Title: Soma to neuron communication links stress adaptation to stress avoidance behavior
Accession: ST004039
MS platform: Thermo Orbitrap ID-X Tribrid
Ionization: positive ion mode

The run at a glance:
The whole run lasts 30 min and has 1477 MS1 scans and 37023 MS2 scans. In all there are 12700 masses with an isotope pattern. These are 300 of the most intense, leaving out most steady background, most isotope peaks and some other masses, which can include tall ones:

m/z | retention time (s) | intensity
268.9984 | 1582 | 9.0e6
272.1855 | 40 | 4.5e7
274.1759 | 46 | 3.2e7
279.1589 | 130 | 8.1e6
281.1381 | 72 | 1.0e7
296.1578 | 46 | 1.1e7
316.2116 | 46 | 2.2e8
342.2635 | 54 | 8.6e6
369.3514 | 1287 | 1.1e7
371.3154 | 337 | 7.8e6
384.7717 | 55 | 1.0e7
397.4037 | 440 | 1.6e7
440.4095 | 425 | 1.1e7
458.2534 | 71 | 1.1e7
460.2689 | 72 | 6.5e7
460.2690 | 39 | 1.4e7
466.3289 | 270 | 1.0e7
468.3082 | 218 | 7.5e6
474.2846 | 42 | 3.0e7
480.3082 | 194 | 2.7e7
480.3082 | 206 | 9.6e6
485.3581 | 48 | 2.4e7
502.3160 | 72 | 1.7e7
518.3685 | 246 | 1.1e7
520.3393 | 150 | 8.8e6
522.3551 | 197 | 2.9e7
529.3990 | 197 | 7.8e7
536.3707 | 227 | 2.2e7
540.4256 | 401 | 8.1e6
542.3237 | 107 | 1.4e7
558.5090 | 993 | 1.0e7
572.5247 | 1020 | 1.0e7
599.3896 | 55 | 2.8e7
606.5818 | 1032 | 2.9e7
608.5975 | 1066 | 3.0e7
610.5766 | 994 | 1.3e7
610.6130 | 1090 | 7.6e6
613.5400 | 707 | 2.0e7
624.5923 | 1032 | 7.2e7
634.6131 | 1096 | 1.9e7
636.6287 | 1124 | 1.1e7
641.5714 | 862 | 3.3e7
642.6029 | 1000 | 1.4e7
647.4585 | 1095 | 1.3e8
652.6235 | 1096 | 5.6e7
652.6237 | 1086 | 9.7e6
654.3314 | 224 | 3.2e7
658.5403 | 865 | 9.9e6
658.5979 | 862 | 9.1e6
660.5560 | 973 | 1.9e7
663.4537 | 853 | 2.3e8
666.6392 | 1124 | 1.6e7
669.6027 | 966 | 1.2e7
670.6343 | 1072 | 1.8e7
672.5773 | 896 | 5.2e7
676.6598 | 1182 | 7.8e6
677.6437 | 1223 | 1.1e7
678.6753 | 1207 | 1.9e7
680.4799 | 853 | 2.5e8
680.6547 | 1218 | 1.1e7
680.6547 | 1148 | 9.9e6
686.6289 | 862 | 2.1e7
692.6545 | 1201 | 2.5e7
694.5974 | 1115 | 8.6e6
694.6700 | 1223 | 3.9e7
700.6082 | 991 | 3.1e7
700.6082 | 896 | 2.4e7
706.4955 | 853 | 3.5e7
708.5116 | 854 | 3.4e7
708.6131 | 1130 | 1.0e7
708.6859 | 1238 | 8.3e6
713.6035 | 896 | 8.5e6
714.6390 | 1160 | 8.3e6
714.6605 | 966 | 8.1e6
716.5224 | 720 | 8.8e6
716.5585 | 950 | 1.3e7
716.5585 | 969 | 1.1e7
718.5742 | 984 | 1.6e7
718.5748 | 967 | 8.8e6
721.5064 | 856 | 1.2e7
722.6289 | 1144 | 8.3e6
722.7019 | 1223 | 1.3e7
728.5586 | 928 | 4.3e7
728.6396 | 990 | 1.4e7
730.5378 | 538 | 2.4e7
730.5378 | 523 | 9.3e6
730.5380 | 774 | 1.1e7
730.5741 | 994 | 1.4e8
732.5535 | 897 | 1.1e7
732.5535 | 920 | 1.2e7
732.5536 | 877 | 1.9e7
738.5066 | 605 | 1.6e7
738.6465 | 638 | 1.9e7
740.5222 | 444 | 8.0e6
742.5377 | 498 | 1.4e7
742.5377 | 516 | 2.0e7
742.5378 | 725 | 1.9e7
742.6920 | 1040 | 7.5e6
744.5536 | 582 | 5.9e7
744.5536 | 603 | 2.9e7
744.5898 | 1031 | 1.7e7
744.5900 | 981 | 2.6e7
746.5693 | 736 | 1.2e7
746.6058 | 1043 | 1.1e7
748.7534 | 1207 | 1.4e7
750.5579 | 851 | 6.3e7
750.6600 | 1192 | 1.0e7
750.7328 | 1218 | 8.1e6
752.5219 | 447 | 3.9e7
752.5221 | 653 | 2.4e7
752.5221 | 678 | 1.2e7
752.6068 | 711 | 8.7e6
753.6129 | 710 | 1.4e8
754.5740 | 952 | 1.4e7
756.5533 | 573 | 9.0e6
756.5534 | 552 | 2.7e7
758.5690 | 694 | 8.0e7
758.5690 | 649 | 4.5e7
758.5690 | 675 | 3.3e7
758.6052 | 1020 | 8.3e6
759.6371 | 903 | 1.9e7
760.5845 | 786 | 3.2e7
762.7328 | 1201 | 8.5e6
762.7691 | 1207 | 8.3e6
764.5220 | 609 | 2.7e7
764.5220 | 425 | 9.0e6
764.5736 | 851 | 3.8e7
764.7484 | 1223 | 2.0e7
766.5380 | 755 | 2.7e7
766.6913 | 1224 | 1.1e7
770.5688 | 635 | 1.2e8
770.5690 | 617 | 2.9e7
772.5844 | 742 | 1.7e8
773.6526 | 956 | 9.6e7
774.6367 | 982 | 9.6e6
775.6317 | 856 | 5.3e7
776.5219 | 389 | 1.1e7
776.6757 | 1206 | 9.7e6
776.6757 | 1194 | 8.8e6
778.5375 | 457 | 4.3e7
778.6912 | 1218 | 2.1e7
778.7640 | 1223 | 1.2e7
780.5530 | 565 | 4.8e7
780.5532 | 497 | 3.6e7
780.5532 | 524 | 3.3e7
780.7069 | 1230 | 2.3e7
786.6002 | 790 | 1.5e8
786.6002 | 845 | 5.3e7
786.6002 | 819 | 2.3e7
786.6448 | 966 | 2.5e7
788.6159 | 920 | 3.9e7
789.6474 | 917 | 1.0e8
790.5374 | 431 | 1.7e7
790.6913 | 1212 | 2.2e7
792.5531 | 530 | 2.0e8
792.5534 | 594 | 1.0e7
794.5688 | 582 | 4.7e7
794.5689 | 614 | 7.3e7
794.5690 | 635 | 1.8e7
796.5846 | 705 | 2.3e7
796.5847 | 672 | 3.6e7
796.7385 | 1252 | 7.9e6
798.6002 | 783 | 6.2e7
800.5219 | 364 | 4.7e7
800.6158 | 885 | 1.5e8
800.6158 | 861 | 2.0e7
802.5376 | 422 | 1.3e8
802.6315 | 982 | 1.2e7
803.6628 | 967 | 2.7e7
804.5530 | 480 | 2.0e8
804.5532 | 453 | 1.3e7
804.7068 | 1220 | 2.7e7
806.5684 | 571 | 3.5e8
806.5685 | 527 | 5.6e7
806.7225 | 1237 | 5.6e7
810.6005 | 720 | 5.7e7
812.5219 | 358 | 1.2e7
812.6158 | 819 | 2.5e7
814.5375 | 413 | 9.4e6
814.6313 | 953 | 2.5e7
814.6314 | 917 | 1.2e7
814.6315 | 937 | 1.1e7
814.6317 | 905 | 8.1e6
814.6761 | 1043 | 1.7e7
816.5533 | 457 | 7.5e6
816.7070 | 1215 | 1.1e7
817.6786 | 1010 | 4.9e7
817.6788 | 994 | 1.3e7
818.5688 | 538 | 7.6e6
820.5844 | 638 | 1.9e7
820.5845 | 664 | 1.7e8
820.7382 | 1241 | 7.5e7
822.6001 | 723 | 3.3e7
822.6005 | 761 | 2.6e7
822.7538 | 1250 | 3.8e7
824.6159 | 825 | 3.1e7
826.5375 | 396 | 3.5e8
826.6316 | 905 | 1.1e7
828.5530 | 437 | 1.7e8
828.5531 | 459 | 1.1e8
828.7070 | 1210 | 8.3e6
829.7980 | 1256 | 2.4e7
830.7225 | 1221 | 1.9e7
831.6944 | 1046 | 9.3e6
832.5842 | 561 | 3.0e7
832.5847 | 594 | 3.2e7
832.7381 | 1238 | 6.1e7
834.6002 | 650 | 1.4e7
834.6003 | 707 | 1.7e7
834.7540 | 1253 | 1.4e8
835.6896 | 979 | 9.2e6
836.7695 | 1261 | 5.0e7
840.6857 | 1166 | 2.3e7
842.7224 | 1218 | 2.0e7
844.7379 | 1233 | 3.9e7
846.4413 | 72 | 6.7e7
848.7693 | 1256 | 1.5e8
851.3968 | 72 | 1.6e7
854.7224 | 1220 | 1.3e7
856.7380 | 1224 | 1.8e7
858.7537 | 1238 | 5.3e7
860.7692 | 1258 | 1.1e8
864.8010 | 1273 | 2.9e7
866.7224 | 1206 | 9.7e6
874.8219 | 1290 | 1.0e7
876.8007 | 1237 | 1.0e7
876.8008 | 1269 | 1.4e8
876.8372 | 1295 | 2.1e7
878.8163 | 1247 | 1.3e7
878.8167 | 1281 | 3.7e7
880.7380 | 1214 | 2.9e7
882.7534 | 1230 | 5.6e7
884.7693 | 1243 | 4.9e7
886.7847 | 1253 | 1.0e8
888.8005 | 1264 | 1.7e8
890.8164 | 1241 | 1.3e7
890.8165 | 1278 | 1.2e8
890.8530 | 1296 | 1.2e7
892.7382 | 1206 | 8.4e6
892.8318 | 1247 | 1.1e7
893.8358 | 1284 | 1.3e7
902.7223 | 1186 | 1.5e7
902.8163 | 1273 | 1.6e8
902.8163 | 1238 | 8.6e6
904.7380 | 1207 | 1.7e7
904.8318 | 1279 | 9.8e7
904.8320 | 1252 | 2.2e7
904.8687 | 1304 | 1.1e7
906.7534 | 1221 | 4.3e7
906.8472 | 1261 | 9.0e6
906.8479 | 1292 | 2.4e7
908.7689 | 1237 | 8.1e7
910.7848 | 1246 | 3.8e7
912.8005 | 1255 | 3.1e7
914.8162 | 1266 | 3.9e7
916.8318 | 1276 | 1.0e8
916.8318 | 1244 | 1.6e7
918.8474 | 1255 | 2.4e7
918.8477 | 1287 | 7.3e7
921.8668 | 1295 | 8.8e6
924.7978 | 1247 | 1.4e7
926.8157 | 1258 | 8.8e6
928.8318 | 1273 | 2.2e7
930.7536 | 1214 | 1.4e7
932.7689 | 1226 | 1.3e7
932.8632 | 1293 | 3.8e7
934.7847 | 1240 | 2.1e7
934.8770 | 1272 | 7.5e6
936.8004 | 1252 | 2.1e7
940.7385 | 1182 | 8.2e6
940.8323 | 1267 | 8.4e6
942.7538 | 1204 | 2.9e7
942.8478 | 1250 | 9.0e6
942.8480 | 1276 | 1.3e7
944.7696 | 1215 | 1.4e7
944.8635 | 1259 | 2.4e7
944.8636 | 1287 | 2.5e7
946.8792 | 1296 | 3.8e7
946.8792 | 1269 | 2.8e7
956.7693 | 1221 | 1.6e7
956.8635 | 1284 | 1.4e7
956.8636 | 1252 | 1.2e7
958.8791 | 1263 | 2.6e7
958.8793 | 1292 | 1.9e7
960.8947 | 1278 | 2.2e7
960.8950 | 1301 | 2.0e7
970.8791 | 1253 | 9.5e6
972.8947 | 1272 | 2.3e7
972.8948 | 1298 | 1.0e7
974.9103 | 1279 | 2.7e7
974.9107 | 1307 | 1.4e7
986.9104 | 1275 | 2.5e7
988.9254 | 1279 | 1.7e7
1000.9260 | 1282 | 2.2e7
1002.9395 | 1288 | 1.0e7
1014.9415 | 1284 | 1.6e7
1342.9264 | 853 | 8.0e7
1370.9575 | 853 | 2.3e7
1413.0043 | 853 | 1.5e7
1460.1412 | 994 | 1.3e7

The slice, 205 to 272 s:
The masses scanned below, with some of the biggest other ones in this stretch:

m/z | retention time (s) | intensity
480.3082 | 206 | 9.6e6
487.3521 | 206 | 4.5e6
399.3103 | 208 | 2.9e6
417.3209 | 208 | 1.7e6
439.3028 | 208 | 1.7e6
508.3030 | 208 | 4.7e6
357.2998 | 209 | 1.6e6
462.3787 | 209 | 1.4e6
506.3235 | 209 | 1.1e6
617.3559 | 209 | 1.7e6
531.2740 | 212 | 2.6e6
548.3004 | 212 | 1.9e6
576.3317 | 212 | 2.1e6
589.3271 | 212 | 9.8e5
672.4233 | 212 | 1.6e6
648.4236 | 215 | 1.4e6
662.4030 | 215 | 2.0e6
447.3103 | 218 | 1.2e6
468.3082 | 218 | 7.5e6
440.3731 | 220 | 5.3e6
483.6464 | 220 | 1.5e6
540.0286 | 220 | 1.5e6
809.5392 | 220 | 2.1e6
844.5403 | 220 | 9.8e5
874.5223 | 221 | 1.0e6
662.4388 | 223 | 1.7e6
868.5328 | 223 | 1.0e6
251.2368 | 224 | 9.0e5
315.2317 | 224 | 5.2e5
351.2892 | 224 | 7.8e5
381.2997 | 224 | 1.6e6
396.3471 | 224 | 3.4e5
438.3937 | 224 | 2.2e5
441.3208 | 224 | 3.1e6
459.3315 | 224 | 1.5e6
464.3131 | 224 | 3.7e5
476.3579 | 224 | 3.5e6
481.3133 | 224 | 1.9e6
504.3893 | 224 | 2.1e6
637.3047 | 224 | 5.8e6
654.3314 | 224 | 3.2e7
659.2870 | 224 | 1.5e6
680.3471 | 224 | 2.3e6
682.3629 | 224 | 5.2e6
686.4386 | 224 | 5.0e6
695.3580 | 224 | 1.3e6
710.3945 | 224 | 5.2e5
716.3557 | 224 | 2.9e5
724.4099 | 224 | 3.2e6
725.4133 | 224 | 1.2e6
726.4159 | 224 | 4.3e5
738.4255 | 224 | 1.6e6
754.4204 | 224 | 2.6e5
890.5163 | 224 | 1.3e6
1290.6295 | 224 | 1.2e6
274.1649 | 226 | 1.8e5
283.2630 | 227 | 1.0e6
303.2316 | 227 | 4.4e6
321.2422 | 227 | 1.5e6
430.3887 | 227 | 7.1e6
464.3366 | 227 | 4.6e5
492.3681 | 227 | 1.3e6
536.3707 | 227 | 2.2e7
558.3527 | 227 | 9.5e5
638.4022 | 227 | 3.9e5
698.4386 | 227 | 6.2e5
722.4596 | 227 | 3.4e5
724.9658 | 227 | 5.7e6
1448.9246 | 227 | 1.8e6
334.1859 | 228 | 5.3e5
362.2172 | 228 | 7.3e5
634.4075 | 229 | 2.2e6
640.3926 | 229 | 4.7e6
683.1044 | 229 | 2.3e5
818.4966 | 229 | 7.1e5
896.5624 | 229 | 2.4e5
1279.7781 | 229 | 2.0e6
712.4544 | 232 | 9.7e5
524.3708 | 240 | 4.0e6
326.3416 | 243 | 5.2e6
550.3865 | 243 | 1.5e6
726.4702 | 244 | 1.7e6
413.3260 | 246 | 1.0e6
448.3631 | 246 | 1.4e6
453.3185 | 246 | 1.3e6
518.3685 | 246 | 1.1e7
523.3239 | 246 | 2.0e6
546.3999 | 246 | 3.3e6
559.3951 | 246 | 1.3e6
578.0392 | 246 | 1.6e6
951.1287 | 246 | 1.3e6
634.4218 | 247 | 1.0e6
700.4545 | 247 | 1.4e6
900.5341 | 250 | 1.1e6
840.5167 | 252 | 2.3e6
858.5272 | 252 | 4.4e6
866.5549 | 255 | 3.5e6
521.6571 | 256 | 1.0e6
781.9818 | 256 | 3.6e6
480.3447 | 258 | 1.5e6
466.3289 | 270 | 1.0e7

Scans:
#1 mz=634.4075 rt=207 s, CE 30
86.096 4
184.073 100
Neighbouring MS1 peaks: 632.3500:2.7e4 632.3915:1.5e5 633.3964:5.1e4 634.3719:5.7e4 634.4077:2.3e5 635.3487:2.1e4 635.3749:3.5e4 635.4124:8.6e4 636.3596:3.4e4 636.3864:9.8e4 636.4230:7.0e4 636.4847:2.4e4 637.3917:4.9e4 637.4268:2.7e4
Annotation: Tentatively the lipid PC 24:2;O (C32H60NO9P, [M+H]+).
Fragment ions: 86.096 = C5H12N+; 184.073 = C5H15NO4P+

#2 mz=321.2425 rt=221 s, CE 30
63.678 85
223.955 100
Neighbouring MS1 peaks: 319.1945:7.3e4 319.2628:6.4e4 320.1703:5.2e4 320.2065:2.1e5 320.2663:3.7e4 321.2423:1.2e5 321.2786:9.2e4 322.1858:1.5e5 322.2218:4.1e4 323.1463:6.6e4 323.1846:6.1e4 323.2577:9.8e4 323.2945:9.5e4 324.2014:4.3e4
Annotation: Ion formula probably C20H33O3+. This scan alone may not settle the call. Some main peaks are unassigned, so the spectrum may be mixed.

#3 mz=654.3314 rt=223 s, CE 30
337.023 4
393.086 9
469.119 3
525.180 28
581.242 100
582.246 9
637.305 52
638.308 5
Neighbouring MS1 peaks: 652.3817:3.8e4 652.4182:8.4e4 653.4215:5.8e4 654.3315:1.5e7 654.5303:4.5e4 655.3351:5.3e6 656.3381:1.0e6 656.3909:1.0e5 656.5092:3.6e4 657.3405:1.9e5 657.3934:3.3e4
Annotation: Tentatively CC(C)(C)c1ccc(OP2(=O)OCC3(CO2)COP(=O)(Oc2ccc(C(C)(C)C)cc2C(C)(C)C)OC3)c(C(C)(C)C)c1 or a related isomer (C33H50O8P2, [M+NH4]+). This scan alone may not settle the call.
Fragment ions: 393.086 = C15H23O8P2+; 525.180 = C25H35O8P2+ (C8H19N lost); 581.242 = C29H43O8P2+ (C4H11N lost); 637.305 = C33H51O8P2+ (NH3 lost)
Candidates for C33H50O8P2 [M+NH4]+, with the chance of each: 32% CC(C)(C)c1ccc(OP2(=O)OCC3(CO2)COP(=O)(Oc2ccc(C(C)(C)C)cc2C(C)(C)C)OC3)c(C(C)(C)C)c1; 4% CC(C)(C)c1cccc(C(C)(C)C)c1OP1(=O)OCC2(CO1)COP(=O)(Oc1c(C(C)(C)C)cccc1C(C)(C)C)OC2 (in silico); 64% none of these

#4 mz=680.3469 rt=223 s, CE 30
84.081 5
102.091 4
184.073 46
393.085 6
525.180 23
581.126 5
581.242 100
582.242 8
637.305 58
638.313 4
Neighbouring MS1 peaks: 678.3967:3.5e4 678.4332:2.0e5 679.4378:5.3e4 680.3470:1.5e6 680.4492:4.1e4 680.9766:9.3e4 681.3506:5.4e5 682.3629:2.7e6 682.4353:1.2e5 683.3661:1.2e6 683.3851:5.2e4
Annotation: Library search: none. Formula candidates: C35H56NO8P2+ 0.68. The first would be C35H55NO8P2 as [M+H]+. Under C35H56NO8P2+: peaks explained: 637.305 C33H51O8P2+, 581.242 C29H43O8P2+, 525.180 C25H35O8P2+, 393.085 C15H23O8P2+, 184.073 C5H15NO4P+, 102.091 C5H12NO+, 84.081 C5H10N+.

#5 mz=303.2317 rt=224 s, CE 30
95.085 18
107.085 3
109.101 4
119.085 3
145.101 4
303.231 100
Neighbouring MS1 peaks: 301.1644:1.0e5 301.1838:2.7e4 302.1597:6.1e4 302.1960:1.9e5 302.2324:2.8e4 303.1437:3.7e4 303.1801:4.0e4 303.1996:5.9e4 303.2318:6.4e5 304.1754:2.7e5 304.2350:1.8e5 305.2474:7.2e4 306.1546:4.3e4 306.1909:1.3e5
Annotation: Ion formula C20H31O2+; adduct and structure open.
Fragment ions: 95.085 = C7H11+; 107.085 = C8H11+ (C12H20O2 lost); 109.101 = C8H13+ (C12H18O2 lost); 119.085 = C9H11+ (C11H20O2 lost); 145.101 = C11H13+ (C9H18O2 lost); 303.231 = C20H31O2+ precursor

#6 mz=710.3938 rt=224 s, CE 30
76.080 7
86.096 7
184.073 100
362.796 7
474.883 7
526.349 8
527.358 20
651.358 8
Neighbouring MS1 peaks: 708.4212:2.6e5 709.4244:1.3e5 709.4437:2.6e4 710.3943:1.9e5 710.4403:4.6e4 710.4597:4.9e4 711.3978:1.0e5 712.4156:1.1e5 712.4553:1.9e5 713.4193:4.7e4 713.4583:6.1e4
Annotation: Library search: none. No formula scored well. By mass alone: 86.096 C5H12N+.

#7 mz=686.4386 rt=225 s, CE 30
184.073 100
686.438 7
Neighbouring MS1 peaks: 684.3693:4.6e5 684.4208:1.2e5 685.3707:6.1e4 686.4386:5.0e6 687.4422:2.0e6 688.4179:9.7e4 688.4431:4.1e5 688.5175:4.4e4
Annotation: Tentatively the lipid PS 30:2 (C36H66NO10P, [M+H-H2O]+).
Fragment ions: 184.073 = C5H15NO4P+; 686.438 = C36H65NO9P+ precursor

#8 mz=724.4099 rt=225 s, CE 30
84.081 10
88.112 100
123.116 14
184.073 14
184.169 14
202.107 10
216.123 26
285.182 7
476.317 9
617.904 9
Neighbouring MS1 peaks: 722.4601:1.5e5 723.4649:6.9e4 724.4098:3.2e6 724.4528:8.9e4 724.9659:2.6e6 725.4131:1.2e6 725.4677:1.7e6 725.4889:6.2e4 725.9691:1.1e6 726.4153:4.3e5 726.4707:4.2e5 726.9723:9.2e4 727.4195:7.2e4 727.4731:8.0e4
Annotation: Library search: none. No formula scored well. By mass alone: 123.116 C9H15+, 88.112 C5H14N+, 84.081 C5H10N+.

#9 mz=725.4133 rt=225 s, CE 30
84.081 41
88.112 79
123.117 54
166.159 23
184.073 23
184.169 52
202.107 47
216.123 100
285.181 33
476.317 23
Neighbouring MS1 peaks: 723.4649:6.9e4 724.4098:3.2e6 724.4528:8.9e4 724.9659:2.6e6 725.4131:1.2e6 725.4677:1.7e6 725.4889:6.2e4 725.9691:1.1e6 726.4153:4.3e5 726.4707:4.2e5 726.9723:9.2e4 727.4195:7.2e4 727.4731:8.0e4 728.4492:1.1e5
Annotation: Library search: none. Formula candidates: C37H62N2O10P+ 0.18. By mass alone: 166.159 C11H20N+, 123.117 C9H15+, 88.112 C5H14N+, 84.081 C5H10N+. Often a marker: 84.081 (lysine or pipecolate immonium); isomers are possible. The spectrum may be mixed.

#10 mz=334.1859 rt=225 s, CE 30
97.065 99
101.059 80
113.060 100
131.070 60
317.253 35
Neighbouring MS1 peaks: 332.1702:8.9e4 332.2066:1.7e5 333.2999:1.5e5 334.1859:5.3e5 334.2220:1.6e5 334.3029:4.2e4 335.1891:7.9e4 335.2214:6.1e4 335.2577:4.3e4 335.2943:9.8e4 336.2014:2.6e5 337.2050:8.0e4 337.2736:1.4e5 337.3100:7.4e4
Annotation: Ion formula C15H28NO7+; adduct and structure open.
Fragment ions: 97.065 = C6H9O+; 101.059 = C5H9O2+; 113.060 = C6H9O2+; 131.070 = C6H11O3+

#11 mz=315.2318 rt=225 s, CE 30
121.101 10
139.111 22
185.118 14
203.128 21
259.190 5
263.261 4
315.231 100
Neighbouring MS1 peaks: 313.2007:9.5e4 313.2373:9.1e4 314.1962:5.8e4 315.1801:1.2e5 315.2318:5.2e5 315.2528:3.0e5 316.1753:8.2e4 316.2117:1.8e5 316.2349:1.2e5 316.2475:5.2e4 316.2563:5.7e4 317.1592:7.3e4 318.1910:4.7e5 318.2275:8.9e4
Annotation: Ion formula probably C21H31O2+.

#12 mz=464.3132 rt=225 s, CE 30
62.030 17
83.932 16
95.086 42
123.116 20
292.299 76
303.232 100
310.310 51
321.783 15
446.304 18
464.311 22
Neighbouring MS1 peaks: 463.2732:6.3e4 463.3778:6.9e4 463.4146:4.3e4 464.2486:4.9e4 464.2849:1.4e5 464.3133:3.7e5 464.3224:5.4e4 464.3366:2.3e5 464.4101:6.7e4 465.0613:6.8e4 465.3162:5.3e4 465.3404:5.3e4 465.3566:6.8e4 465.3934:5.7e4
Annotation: Likely the lipid LPE O-18:2 (C23H46NO6P, [M+H]+). The spectrum may be mixed.
Fragment ions: 95.086 = C7H11+; 123.116 = C9H15+; 292.299 = C20H38N+ (C3H9O6P lost); 303.232 = C20H31O2+; 310.310 = C20H40NO+ (C3H7O5P lost); 464.311 = C23H47NO6P+ precursor

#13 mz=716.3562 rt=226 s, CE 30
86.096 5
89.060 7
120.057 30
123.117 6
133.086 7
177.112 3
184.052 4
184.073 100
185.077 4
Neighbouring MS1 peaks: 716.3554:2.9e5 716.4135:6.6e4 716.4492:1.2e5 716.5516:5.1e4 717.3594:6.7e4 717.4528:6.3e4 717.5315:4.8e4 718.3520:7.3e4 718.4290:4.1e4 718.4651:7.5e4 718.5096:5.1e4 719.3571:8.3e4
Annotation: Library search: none. No formula scored well. By mass alone: 123.117 C9H15+, 89.060 C4H9O2+, 86.096 C5H12N+.

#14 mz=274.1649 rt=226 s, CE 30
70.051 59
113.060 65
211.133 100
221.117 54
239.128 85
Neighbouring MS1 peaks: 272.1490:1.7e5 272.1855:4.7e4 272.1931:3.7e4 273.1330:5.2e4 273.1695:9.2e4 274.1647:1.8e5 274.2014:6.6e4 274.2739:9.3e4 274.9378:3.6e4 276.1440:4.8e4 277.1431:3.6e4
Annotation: Ion formula C13H24NO5+; adduct and structure open.
Fragment ions: 113.060 = C6H9O2+ (C7H15NO3 lost); 211.133 = C12H19O3+ (CH5NO2 lost); 221.117 = C13H17O3+ (2 H2O + NH3 lost); 239.128 = C13H19O4+ (H2O + NH3 lost)

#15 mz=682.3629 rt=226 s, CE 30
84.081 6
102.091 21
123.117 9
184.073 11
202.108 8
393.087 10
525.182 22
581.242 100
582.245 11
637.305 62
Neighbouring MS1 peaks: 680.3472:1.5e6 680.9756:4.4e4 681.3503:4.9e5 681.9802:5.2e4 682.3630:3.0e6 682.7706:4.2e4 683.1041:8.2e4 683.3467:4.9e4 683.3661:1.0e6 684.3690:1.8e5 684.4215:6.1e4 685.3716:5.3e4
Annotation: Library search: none. No formula scored well. Neutral losses: C2H7N to 637.305. By mass alone: 123.117 C9H15+, 102.091 C5H12NO+, 84.081 C5H10N+.

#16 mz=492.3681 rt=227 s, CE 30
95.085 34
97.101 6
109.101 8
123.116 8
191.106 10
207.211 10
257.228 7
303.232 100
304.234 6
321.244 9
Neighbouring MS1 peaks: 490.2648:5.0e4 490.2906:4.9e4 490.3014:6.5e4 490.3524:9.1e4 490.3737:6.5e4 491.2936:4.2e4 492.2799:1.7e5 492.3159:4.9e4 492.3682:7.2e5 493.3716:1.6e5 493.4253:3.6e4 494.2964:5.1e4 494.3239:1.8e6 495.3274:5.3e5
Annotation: Ion formula probably C29H50NO5+.
Fragment ions: 95.085 = C7H11+; 97.101 = C7H13+; 109.101 = C8H13+; 123.116 = C9H15+; 191.106 = C12H15O2+; 207.211 = C15H27+; 303.232 = C20H31O2+ (C9H19NO3 lost)

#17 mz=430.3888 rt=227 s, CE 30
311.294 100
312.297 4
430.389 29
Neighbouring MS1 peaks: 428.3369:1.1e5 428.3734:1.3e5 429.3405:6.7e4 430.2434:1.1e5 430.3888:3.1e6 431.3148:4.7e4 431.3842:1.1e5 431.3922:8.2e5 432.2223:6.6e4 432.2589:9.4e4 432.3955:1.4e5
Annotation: Ion formula probably C25H52NO4+.
Fragment ions: 311.294 = C20H39O2+ (C5H13NO2 lost); 430.389 = C25H52NO4+ precursor
Candidates for C25H52NO4 [M]+, with the chance of each: 21% bis(2-hydroxyethyl)-methyl-(2-octadecanoyloxyethyl)azanium, CCCCCCCCCCCCCCCCCC(=O)OCC[N+](C)(CCO)CCO; 79% none of these

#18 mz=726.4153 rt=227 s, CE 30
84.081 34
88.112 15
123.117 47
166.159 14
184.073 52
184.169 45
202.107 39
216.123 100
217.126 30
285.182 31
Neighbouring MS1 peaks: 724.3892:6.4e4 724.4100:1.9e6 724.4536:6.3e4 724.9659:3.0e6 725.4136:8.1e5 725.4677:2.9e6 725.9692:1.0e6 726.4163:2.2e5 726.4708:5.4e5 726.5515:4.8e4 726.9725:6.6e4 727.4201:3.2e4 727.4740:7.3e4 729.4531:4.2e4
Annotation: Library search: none. No formula scored well. By mass alone: 166.159 C11H20N+, 123.117 C9H15+, 88.112 C5H14N+, 84.081 C5H10N+. Often a marker: 84.081 (lysine or pipecolate immonium); isomers are possible. The spectrum may be mixed.

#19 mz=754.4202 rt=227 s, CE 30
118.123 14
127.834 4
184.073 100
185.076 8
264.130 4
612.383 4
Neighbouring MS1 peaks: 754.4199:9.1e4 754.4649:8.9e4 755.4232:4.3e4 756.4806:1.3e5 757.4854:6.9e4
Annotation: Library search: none. No formula scored well. By mass alone: 118.123 C6H16NO+.

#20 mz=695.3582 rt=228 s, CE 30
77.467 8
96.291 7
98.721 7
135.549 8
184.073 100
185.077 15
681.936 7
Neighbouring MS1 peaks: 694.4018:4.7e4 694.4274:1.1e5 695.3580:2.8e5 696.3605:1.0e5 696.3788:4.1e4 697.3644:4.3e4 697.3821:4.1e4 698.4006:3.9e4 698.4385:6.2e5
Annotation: Ion formula probably C35H57N2O8P2+. This ion alone may not settle the call.
Fragment ions: 184.073 = C5H15NO4P+

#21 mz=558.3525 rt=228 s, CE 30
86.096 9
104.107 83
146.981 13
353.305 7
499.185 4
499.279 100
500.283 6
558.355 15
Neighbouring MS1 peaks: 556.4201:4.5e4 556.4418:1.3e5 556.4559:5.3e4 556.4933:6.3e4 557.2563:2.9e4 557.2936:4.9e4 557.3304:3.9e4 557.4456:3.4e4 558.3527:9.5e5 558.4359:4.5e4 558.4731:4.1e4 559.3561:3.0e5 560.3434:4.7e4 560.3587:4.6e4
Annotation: Tentatively the lipid LPC 19:1 (C27H54NO7P, [M+Na]+).
Fragment ions: 86.096 = C5H12N+; 104.107 = C5H14NO+; 146.981 = C2H5NaO4P+; 353.305 = C22H41O3+; 499.279 = C24H45NaO7P+ (C3H9N lost); 558.355 = C27H54NNaO7P+ precursor

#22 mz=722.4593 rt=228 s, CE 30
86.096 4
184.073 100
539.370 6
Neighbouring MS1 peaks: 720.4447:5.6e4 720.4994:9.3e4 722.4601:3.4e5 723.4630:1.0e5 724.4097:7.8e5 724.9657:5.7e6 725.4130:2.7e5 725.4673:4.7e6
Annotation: Tentatively the lipid PC 28:2;O3 (C36H68NO11P, [M+H]+).
Fragment ions: 184.073 = C5H15NO4P+; 539.370 = C27H56O8P+ (C9H13NO3 lost)

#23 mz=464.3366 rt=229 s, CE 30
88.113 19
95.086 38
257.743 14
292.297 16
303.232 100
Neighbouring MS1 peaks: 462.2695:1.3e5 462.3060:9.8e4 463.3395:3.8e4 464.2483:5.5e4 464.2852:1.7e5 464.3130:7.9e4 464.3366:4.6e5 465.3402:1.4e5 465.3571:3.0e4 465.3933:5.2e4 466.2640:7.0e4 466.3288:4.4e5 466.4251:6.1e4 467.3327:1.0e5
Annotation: Ion formula probably C27H46NO5+.

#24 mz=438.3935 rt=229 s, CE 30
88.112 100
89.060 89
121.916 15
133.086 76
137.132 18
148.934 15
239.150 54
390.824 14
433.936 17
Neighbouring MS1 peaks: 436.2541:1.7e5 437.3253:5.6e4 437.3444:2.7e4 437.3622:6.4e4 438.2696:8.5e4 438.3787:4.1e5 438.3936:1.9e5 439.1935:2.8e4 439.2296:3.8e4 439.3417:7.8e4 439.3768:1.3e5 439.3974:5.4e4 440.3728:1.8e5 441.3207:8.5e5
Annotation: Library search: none. No formula scored well. By mass alone: 133.086 C6H13O3+, 89.060 C4H9O2+, 88.112 C5H14N+. Often a marker: 133.086 (polyethylene glycol unit), 89.060 (polyethylene glycol unit); isomers are possible. The spectrum may be mixed.

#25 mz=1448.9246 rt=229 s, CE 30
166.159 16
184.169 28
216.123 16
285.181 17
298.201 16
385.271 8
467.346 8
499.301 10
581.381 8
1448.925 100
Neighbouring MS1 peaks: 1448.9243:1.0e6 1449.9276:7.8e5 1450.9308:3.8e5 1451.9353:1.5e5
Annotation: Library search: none. No formula scored well. By mass alone: 166.159 C11H20N+.

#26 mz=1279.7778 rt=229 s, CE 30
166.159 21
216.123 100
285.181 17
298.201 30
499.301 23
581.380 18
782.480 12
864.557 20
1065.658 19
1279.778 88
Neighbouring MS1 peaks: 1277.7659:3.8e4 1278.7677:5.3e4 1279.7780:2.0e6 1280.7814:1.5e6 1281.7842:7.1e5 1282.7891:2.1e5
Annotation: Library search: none. No formula scored well. By mass alone: 166.159 C11H20N+.

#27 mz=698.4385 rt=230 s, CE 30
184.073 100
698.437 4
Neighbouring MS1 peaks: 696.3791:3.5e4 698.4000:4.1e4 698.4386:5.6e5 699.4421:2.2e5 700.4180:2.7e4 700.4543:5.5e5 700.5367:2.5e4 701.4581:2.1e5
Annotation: Ion formula probably C35H66NNaO9P+. Class: Glycerophospholipids. This ion alone may not settle the call.

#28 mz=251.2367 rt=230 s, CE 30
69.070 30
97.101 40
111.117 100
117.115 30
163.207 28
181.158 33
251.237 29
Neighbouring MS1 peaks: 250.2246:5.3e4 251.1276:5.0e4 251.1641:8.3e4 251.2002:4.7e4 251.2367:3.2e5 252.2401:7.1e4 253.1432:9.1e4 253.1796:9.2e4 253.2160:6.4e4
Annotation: Ion formula C17H31O+; adduct and structure open.
Fragment ions: 69.070 = C5H9+ (C12H22O lost); 97.101 = C7H13+ (C10H18O lost); 111.117 = C8H15+ (C9H16O lost); 181.158 = C12H21O+ (C5H10 lost); 251.237 = C17H31O+ precursor

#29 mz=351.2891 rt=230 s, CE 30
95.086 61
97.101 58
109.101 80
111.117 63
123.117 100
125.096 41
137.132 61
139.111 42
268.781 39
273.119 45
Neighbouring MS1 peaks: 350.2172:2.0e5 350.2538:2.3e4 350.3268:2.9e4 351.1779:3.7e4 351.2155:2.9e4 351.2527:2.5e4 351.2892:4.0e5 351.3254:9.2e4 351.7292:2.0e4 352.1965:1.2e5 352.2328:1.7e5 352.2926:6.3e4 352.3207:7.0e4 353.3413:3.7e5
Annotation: Ion formula C22H39O3+; adduct and structure open.
Fragment ions: 95.086 = C7H11+; 97.101 = C7H13+; 109.101 = C8H13+; 111.117 = C8H15+; 123.117 = C9H15+; 125.096 = C8H13O+; 137.132 = C10H17+; 139.111 = C9H15O+

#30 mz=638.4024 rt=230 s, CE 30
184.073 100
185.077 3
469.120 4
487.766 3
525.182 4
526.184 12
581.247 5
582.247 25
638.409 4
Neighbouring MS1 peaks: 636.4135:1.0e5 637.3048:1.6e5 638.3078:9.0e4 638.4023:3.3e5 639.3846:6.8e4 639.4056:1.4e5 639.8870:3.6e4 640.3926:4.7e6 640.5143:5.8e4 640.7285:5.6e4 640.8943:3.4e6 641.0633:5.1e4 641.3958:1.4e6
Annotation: Tentatively the lipid PC 23:1;O2 (C31H60NO10P, [M+H]+).
Fragment ions: 184.073 = C5H15NO4P+

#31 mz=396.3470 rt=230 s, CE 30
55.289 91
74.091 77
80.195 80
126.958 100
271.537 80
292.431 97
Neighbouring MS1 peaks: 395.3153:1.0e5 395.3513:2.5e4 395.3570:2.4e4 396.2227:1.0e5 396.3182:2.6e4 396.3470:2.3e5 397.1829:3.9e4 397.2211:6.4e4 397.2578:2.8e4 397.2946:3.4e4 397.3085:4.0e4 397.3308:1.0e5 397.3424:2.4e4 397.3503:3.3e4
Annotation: Ion formula probably C24H46NO3+. This scan alone may not settle the call. Some main peaks are unassigned, so the spectrum may be mixed.

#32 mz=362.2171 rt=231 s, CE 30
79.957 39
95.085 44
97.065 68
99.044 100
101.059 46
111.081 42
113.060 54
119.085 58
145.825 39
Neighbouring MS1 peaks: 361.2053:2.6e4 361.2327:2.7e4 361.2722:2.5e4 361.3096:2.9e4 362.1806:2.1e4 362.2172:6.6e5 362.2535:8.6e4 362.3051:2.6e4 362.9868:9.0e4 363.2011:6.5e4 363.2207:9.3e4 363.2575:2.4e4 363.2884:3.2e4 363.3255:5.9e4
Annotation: Ion formula C17H32NO7+; adduct and structure open.
Fragment ions: 95.085 = C7H11+; 97.065 = C6H9O+; 99.044 = C5H7O2+; 101.059 = C5H9O2+; 111.081 = C7H11O+; 113.060 = C6H9O2+; 119.085 = C9H11+
Candidates for C17H28O7 [M+NH4]+, with the chance of each: 11% [6-oxo-6-(2-prop-2-enoyloxyethoxy)hexyl] 6-hydroxyhexanoate, C=CC(=O)OCCOC(=O)CCCCCOC(=O)CCCCCO; 4% C=CC(=O)OCCCOC(C1COC(C)(C)O1)C1COC(C)(C)O1; 85% none of these

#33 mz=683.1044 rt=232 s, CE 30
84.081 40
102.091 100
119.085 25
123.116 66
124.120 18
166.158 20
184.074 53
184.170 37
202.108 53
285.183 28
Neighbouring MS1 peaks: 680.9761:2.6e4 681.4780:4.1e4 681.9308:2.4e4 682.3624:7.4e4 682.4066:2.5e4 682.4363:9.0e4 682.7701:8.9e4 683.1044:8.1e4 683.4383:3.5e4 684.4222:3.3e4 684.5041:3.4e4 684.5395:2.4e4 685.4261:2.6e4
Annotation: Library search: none. No formula scored well. By mass alone: 166.158 C11H20N+, 119.085 C9H11+, 102.091 C5H12NO+, 84.081 C5H10N+. Often a marker: 84.081 (lysine or pipecolate immonium); isomers are possible. The spectrum may be mixed.

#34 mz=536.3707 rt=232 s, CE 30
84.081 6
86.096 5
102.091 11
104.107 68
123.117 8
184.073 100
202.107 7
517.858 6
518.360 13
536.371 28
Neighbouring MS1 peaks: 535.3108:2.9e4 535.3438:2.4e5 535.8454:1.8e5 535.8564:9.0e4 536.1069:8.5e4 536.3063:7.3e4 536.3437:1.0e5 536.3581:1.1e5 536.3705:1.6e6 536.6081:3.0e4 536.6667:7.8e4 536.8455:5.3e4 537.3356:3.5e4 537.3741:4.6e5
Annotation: Appears at about the same time as scan 21, and the two masses fit one molecule, C27H54NO7P, as [M+Na]+ there and [M+H]+ here. lysophosphatidylcholine; LPC 19:1; C27H54NO7P; [M+H]+. Double-bond position and branching are not determined.
Fragment ions: 84.081 = C5H10N+; 86.096 = C5H12N+; 102.091 = C5H12NO+; 104.107 = C5H14NO+; 123.117 = C9H15+; 184.073 = C5H15NO4P+; 202.107 = C9H16NO4+; 518.360 = C27H53NO6P+ (H2O lost); 536.371 = C27H55NO7P+ precursor

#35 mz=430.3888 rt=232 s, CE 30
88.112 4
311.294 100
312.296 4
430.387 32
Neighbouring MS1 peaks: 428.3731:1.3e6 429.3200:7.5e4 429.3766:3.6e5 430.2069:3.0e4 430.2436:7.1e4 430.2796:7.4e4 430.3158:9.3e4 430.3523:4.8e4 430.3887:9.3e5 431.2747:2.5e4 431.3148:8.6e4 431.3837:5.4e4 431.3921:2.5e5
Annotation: Ion formula probably C25H52NO4+.
Fragment ions: 311.294 = C20H39O2+ (C5H13NO2 lost); 430.387 = C25H52NO4+ precursor

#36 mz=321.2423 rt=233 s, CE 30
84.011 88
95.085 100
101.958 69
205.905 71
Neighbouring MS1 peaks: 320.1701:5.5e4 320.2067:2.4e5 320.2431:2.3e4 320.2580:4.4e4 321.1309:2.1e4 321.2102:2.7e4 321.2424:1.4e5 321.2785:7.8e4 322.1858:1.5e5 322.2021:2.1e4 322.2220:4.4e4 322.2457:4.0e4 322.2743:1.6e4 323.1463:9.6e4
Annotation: Ion formula probably C20H33O3+. Some main peaks are unassigned, so the spectrum may be mixed.

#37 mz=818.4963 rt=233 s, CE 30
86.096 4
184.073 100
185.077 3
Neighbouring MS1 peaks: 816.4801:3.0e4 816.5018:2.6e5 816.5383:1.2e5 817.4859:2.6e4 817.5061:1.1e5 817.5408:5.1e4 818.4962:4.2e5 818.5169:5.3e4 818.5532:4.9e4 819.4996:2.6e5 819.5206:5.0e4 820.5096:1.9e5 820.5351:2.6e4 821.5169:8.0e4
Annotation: Ion formula probably C43H74NNaO10P+. This ion alone may not settle the call.
Fragment ions: 86.096 = C5H12N+

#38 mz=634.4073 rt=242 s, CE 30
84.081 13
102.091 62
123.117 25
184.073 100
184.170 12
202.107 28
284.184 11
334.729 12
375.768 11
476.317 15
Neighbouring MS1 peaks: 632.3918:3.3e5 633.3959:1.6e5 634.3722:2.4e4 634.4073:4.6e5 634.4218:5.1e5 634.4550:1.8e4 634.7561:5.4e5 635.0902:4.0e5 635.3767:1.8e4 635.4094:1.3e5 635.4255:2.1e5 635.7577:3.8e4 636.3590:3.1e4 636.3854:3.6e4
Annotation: Tentatively the lipid PC 24:2;O (C32H60NO9P, [M+H]+). This scan alone may not settle the call. The spectrum may be mixed.
Fragment ions: 84.081 = C5H10N+; 102.091 = C5H12NO+; 123.117 = C9H15+; 184.073 = C5H15NO4P+; 184.170 = C11H22NO+; 202.107 = C9H16NO4+; 284.184 = C15H26NO4+

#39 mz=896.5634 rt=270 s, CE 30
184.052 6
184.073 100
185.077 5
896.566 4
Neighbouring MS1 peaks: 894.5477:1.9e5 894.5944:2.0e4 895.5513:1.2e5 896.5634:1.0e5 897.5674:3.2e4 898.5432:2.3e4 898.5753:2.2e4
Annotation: Ion formula probably C48H83NO12P+.
Fragment ions: 184.073 = C5H15NO4P+; 896.566 = C48H83NO12P+ precursor

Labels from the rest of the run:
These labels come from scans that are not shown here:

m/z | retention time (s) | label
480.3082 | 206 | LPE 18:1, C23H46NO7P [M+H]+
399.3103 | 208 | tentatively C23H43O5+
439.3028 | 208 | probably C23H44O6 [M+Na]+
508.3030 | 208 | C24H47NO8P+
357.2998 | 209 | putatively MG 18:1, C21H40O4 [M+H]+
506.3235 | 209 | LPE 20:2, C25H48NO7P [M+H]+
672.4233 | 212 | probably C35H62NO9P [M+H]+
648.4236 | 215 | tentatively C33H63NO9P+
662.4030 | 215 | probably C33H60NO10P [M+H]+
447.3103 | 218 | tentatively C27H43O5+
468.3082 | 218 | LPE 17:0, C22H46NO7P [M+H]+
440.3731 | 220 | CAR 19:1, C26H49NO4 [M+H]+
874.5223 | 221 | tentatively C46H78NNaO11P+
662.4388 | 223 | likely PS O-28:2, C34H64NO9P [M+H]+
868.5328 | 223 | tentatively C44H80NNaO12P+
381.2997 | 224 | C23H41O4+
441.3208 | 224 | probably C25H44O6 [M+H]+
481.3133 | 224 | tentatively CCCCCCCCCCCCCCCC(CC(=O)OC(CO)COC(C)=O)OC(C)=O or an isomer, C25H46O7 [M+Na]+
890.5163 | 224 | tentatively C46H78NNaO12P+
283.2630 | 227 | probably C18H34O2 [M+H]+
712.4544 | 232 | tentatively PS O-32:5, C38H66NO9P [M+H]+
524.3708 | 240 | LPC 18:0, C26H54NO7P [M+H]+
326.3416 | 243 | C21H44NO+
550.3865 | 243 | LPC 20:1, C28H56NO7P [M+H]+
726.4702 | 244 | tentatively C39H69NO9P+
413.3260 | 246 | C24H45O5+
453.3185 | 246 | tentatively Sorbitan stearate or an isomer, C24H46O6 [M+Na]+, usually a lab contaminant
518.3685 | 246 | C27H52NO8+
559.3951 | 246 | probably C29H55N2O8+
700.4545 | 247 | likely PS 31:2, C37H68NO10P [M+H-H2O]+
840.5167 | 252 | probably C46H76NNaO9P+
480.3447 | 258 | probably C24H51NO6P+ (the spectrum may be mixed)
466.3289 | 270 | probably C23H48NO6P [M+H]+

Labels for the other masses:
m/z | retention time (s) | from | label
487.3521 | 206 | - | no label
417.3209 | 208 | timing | probably [M+H]+ of the molecule that gives 439.3028 (C23H44O6)
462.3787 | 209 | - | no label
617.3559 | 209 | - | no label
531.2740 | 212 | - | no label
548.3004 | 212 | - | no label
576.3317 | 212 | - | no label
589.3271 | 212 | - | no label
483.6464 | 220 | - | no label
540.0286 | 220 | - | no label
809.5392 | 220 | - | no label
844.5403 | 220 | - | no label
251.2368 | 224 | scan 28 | C17H31O+
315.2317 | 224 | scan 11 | tentatively C21H31O2+
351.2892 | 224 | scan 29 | C22H39O3+
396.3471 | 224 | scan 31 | tentatively C24H46NO3+ (the spectrum may be mixed)
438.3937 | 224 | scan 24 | no label
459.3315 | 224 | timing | probably [M+H]+ of the molecule that gives 481.3133 (C25H46O7)
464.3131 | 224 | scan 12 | likely LPE O-18:2, C23H46NO6P [M+H]+ (the spectrum may be mixed)
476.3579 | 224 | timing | probably [M+NH4]+ of the molecule that gives 481.3133 (C25H46O7)
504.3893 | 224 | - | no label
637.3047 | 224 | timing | probably [M+H]+ of the molecule that gives 654.3314 (C33H50O8P2), usually a lab contaminant
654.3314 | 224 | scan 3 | tentatively CC(C)(C)c1ccc(OP2(=O)OCC3(CO2)COP(=O)(Oc2ccc(C(C)(C)C)cc2C(C)(C)C)OC3)c(C(C)(C)C)c1 or an isomer, C33H50O8P2 [M+NH4]+, usually a lab contaminant
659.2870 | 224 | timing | probably [M+Na]+ of the molecule that gives 654.3314 (C33H50O8P2), usually a lab contaminant
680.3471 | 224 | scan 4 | no label
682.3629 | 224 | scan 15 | no label
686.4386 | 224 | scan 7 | tentatively PS 30:2, C36H66NO10P [M+H-H2O]+
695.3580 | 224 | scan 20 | tentatively C35H57N2O8P2+
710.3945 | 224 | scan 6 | no label
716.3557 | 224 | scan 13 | no label
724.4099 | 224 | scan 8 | no label
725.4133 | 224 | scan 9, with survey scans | probably an isotope peak of 724.4099
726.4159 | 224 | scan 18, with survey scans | probably an isotope peak of 724.4099
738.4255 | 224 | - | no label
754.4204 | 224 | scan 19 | no label
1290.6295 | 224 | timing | probably [2M+NH4]+ of the molecule that gives 654.3314 (C33H50O8P2), usually a lab contaminant
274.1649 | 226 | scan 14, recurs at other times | C13H24NO5+ (perhaps background, or a peak's tail)
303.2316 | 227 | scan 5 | C20H31O2+
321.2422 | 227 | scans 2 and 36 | tentatively C20H33O3+ (the spectrum may be mixed)
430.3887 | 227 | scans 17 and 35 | tentatively C25H52NO4+
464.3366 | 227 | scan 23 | tentatively C27H46NO5+
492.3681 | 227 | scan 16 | tentatively C29H50NO5+
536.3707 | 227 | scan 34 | LPC 19:1, C27H54NO7P [M+H]+
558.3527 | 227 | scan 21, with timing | probably [M+Na]+ of the molecule that gives 536.3707 (LPC 19:1)
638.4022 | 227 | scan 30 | tentatively PC 23:1;O2, C31H60NO10P [M+H]+
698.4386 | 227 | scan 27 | tentatively C35H66NNaO9P+
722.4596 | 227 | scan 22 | tentatively PC 28:2;O3, C36H68NO11P [M+H]+
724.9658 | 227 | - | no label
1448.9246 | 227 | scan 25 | no label
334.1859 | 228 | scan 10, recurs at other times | C15H28NO7+ (perhaps background, or a peak's tail)
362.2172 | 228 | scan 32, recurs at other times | C17H32NO7+ (perhaps background, or a peak's tail)
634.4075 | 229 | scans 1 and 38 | tentatively PC 24:2;O, C32H60NO9P [M+H]+
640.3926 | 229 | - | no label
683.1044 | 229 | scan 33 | no label
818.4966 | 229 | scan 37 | tentatively C43H74NNaO10P+
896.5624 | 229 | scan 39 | tentatively C48H83NO12P+
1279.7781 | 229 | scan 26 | no label
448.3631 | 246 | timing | probably [M+NH4]+ of the molecule that gives 453.3185 (tentatively Sorbitan stearate or an isomer), usually a lab contaminant
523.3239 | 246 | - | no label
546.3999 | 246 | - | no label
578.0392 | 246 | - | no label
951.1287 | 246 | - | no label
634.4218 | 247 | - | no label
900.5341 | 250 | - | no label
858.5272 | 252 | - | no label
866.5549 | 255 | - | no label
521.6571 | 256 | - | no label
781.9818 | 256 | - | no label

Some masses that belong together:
- At 208 s, 2 masses probably come from one molecule, C23H44O6: 439.3028 [M+Na]+ and 417.3209 [M+H]+.
- At 224 s, 4 masses probably come from one molecule, tentatively CC(C)(C)c1ccc(OP2(=O)OCC3(CO2)COP(=O)(Oc2ccc(C(C)(C)C)cc2C(C)(C)C)OC3)c(C(C)(C)C)c1 or an isomer (C33H50O8P2), usually a lab contaminant: 654.3314 [M+NH4]+, 637.3047 [M+H]+, 659.2870 [M+Na]+ and 1290.6295 [2M+NH4]+.
- At 224 s, 3 masses probably come from one molecule, tentatively CCCCCCCCCCCCCCCC(CC(=O)OC(CO)COC(C)=O)OC(C)=O or an isomer (C25H46O7): 481.3133 [M+Na]+, 459.3315 [M+H]+ and 476.3579 [M+NH4]+.
- At 227 s, 2 masses probably come from one molecule, LPC 19:1 (C27H54NO7P): 536.3707 [M+H]+ and 558.3527 [M+Na]+.
- At 246 s, 2 masses probably come from one molecule, tentatively Sorbitan stearate or an isomer (C24H46O6), usually a lab contaminant: 453.3185 [M+Na]+ and 448.3631 [M+NH4]+.